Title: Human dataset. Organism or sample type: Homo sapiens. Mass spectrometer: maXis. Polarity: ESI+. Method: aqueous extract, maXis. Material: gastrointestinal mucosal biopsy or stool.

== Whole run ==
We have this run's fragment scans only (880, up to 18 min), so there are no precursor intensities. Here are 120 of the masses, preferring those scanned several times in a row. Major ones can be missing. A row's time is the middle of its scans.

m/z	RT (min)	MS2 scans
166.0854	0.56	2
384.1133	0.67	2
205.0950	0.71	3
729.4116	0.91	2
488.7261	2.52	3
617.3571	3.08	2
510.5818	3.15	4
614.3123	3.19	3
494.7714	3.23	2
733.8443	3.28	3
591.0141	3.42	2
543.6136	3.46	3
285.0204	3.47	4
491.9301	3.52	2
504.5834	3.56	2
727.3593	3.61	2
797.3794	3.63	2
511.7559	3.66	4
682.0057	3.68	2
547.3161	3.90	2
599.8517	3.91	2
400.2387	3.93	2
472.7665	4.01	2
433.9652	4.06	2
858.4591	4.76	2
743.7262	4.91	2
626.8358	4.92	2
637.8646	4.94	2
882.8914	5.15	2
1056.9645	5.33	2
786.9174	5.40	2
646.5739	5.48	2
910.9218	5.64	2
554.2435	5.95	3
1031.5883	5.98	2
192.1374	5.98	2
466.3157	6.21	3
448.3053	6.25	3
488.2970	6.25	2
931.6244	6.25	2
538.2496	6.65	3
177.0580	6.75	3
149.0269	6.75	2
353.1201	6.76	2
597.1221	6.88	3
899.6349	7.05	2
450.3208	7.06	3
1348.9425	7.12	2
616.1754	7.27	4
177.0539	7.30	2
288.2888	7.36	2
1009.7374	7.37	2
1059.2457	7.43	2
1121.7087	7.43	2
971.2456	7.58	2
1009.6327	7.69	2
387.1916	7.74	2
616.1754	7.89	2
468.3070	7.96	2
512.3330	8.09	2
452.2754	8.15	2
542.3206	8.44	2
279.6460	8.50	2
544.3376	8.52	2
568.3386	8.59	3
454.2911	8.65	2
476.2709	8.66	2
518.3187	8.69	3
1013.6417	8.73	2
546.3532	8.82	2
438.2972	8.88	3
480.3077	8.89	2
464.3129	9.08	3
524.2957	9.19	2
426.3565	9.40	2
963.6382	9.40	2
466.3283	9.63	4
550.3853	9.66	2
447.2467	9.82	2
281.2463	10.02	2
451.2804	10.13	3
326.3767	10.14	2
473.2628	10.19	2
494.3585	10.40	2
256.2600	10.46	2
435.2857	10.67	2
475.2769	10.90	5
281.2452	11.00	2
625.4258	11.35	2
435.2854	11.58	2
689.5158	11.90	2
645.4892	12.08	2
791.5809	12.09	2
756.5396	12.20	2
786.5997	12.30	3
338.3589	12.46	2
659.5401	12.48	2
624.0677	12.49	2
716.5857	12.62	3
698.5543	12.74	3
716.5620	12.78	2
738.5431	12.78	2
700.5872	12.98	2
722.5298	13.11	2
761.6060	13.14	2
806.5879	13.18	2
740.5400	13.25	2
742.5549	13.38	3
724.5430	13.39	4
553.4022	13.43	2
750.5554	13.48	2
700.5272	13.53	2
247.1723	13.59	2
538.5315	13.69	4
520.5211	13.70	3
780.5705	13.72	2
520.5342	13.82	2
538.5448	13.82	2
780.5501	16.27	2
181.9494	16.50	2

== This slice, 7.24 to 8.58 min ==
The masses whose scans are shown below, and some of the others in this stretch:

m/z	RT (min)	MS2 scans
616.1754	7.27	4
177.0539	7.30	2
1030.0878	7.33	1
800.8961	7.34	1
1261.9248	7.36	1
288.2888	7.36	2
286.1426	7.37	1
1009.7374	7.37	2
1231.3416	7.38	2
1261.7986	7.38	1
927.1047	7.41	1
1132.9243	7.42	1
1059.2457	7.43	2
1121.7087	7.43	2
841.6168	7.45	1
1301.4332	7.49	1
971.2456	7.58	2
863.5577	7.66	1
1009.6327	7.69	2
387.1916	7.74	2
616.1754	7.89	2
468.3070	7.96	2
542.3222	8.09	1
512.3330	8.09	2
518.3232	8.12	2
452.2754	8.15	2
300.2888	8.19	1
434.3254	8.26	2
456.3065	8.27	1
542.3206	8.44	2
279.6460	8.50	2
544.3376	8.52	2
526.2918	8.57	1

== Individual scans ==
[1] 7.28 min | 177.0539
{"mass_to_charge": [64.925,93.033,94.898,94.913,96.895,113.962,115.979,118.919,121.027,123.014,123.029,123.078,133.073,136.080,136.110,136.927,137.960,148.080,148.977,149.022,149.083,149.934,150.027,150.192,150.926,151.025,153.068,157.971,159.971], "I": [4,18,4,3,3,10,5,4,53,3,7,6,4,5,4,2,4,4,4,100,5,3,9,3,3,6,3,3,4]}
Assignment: Tentatively Monoethyl phthalate, CCOC(=O)c1ccccc1C(=O)O (C10H10O4, [M+H-H2O]+). This scan alone may not settle the call. Estimated probability 0.56.
Peak assignments:
- 149.022 = C8H5O3+ (C2H4 lost)
- 121.027 = C7H5O2+ (C3H4O lost)
- 93.033 = C6H5O+ (C4H4O2 lost)
Candidates for C10H10O4 [M+H-H2O]+, with the chance of each:
- Monoethyl phthalate, CCOC(=O)c1ccccc1C(=O)O, p=56%
- none of these, p=44%

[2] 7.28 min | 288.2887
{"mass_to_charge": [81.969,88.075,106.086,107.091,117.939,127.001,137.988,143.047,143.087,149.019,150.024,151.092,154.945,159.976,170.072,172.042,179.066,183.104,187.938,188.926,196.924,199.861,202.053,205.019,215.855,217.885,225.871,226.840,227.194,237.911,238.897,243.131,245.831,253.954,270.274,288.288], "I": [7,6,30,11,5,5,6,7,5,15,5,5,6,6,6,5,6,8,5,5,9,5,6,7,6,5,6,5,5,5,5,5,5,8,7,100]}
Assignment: Composition C17H38NO2+; not identified further.

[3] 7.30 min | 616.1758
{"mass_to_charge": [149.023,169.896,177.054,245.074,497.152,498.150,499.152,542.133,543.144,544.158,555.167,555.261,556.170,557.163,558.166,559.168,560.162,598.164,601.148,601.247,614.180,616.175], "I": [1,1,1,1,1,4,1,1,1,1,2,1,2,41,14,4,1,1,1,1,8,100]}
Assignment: Formula candidates: C28H30N3O13+ 0.36. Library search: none.

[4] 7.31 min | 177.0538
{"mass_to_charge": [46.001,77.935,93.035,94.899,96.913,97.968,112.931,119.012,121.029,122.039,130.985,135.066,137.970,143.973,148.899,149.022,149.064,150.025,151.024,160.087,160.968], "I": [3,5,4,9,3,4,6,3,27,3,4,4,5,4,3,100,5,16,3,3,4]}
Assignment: Composition C10H9O3+; not identified further. This scan alone may not settle the call. Estimated probability 0.98.
Peak assignments:
- 149.022 = C8H5O3+ (C2H4 lost)
Candidates for C10H10O4 [M+H-H2O]+, with the chance of each:
- Monoethyl phthalate, CCOC(=O)c1ccccc1C(=O)O, p=32%
- none of these, p=68%

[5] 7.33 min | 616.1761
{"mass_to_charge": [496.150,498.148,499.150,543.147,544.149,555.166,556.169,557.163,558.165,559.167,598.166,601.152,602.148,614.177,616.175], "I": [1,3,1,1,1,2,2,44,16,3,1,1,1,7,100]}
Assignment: Formula candidates: C25H31FN3O14+ 0.14. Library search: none.

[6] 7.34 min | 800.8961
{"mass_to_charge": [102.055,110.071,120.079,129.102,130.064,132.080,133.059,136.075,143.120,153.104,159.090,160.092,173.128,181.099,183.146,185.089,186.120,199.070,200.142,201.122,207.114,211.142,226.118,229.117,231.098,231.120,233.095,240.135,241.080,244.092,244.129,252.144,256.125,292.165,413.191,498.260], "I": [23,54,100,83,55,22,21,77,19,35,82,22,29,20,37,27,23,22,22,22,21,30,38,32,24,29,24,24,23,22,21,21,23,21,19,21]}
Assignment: By mass alone: 159.090 C10H11N2+, 136.075 C8H10NO+, 132.080 C9H10N+, 130.064 C9H8N+, 110.071 C5H8N3+. No confident formula. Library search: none.

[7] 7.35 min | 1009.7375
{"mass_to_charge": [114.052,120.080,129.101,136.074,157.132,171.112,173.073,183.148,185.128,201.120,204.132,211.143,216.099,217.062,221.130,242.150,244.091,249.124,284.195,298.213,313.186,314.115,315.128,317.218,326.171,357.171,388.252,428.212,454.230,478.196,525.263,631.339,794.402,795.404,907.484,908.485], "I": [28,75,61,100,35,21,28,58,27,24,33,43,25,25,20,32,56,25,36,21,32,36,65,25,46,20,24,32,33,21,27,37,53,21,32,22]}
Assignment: By mass alone: 120.080 C8H10N+. No confident formula. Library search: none.

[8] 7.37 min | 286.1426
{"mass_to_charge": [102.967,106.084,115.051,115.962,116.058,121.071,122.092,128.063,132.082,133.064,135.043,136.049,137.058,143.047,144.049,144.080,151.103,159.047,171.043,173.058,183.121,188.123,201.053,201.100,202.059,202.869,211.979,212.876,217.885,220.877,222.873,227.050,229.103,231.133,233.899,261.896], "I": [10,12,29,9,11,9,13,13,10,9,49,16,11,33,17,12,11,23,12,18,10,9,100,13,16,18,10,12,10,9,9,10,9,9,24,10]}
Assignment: Tentatively Piperine, O=C(C=CC=Cc1ccc2c(c1)OCO2)N1CCCCC1 (C17H19NO3, [M+H]+). Much of the strong signal is not assigned to this ion.

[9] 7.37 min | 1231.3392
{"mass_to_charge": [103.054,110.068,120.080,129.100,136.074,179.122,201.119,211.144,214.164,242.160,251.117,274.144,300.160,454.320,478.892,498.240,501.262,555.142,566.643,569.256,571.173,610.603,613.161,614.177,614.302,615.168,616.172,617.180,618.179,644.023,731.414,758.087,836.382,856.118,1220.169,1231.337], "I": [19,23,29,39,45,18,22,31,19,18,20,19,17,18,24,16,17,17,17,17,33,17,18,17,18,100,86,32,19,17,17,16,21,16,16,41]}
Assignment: The ion at 616.172 would be the monomer if this is a proton-bound dimer. By mass alone: 120.080 C8H10N+, 103.054 C8H7+. No confident formula. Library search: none.

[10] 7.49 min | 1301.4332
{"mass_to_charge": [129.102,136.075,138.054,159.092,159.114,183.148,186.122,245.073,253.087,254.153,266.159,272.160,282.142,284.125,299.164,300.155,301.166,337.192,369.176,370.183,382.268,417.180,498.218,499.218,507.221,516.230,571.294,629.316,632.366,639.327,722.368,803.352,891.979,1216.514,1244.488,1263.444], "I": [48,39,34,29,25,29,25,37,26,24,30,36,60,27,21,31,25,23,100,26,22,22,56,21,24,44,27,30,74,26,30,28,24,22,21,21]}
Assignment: By mass alone: 138.054 C7H8NO2+, 136.075 C8H10NO+. No confident formula. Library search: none.

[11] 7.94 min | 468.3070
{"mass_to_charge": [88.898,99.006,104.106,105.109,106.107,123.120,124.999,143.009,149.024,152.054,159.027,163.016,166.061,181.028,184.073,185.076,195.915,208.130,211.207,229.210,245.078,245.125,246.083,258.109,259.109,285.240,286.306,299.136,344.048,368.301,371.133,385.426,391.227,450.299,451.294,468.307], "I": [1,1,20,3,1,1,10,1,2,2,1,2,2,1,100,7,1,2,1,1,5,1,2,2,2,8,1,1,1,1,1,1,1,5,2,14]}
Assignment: [M+H]+ of LPC 14:0, C22H46NO7P (rule-based lipid annotation).
Peak assignments:
- 468.307 = C22H47NO7P+ precursor
- 285.240 = C17H33O3+ (C5H14NO4P lost)
- 245.078 = C7H18O7P+
- 184.073 = C5H15NO4P+
- 124.999 = C2H6O4P+
- 104.106 = C5H14NO+

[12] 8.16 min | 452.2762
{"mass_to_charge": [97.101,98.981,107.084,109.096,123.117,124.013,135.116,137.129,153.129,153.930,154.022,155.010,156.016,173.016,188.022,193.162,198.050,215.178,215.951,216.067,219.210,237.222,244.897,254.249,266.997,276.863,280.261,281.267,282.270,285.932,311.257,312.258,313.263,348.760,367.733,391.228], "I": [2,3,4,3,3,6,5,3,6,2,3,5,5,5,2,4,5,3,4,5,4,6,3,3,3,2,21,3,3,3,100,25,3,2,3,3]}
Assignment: lysophosphatidylethanolamine; LPE 16:1; C21H42NO7P; [M+H]+.
Peak assignments:
- 311.257 = C19H35O3+ (C2H8NO4P lost)
- 280.261 = C18H34NO+ (C3H9O6P lost)
- 219.210 = C16H27+
- 155.010 = C3H8O5P+
- 135.116 = C10H15+
- 107.084 = C8H11+

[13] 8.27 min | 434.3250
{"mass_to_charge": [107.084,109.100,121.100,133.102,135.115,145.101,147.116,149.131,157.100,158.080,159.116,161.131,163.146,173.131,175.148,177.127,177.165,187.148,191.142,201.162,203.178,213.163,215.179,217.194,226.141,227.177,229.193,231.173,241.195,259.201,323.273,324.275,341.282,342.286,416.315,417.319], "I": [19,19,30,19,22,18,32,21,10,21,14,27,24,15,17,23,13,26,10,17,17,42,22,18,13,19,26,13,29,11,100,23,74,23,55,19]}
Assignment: Tentatively Glycolithocholic acid, CC(CCC(=O)NCC(=O)O)C1CCC2C3CCC4CC(O)CCC4(C)C3CCC12C (C26H43NO4, [M+H]+). Estimated probability 0.64. Likely class: Steroids and steroid derivatives.
Peak assignments:
- 416.315 = C26H42NO3+ (H2O lost)
- 341.282 = C24H37O+ (C2H7NO3 lost)
- 231.173 = C16H23O+
- 229.193 = C17H25+
- 227.177 = C17H23+
- 217.194 = C16H25+
- 215.179 = C16H23+
- 213.163 = C16H21+
- 203.178 = C15H23+
- 201.162 = C15H21+
- 191.142 = C13H19O+
- 177.127 = C12H17O+
- 175.148 = C13H19+
- 173.131 = C13H17+
- 161.131 = C12H17+
- 159.116 = C12H15+
- 158.080 = C7H12NO3+
- 157.100 = C12H13+
- 149.131 = C11H17+
- 147.116 = C11H15+
- 145.101 = C11H13+
- 135.115 = C10H15+
- 121.100 = C9H13+
- 109.100 = C8H13+
- 107.084 = C8H11+
Candidates for C26H43NO4 [M+H]+, with the chance of each:
- Glycolithocholic acid, CC(CCC(=O)NCC(=O)O)C1CCC2C3CCC4CC(O)CCC4(C)C3CCC12C, p=64%
- CC(CCC(=O)O)C1CCC2C3CCC4CC(OC(=O)CN)CCC4(C)C3CCC12C, p=5%
- none of these, p=31%

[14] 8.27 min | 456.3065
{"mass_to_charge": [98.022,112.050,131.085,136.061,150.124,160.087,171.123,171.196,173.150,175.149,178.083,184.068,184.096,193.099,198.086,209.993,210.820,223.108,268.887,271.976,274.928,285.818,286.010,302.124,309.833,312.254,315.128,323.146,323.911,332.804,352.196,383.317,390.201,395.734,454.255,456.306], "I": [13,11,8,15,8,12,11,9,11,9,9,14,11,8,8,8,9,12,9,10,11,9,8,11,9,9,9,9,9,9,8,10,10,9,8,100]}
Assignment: Appears at about the same time as scan 13, and the two masses fit one molecule, C26H43NO4, as [M+H]+ there and [M+Na]+ here. That would make the ion C26H43NNaO4+.

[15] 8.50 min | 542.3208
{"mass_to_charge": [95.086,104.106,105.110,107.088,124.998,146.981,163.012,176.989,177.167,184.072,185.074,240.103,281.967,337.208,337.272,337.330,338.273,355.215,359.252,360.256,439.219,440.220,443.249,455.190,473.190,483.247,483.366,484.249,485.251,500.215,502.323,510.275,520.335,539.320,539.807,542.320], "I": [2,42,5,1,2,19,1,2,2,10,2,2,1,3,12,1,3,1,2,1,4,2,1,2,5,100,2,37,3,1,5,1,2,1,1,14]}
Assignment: Ion C26H50NNaO7P+, likely [M+Na]+ of C26H50NO7P; structure open. Estimated probability 0.98. Likely class: Glycerophospholipids.
Peak assignments:
- 542.320 = C26H50NNaO7P+ precursor
- 483.247 = C23H41NaO7P+ (C3H9N lost)
- 337.272 = C21H37O3+
- 146.981 = C2H5NaO4P+
- 104.106 = C5H14NO+

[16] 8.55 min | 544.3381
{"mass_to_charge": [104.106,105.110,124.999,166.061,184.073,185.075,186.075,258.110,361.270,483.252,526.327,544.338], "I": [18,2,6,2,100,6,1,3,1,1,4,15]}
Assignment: [M+H]+ of LPC 20:4, C28H50NO7P (rule-based lipid annotation).
Peak assignments:
- 544.338 = C28H51NO7P+ precursor
- 184.073 = C5H15NO4P+
- 124.999 = C2H6O4P+
- 104.106 = C5H14NO+

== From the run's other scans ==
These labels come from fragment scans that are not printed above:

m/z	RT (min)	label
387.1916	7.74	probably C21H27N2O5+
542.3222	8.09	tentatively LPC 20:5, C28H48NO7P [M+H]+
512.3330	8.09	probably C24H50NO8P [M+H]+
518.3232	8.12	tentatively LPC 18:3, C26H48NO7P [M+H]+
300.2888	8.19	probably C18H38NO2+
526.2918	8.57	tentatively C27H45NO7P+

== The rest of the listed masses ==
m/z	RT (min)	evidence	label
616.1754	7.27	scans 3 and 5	unlabelled
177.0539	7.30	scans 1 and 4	tentatively Monoethyl phthalate, C10H10O4 [M+H-H2O]+, usually a lab contaminant
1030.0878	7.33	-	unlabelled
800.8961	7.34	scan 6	unlabelled
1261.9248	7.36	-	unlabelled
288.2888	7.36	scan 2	probably C17H38NO2+
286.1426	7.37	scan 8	tentatively Piperine, C17H19NO3 [M+H]+ (the spectrum may be mixed)
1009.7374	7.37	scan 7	unlabelled
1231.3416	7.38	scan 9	unlabelled
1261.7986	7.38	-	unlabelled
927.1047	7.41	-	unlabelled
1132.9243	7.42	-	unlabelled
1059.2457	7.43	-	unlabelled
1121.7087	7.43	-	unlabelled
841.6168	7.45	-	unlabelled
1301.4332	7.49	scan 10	unlabelled
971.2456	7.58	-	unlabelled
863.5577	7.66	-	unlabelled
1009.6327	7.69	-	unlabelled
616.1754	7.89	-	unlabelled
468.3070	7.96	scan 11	LPC 14:0, C22H46NO7P [M+H]+
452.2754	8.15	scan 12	LPE 16:1, C21H42NO7P [M+H]+
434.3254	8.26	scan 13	tentatively Glycolithocholic acid, C26H43NO4 [M+H]+
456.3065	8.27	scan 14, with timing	probably [M+Na]+ of the molecule that gives 434.3254 (tentatively Glycolithocholic acid)
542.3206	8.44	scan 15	probably C26H50NO7P [M+Na]+
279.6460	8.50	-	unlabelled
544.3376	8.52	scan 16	LPC 20:4, C28H50NO7P [M+H]+

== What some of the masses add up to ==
- At 8.26 min, 2 masses probably come from one molecule, tentatively Glycolithocholic acid (C26H43NO4): 434.3254 [M+H]+ and 456.3065 [M+Na]+.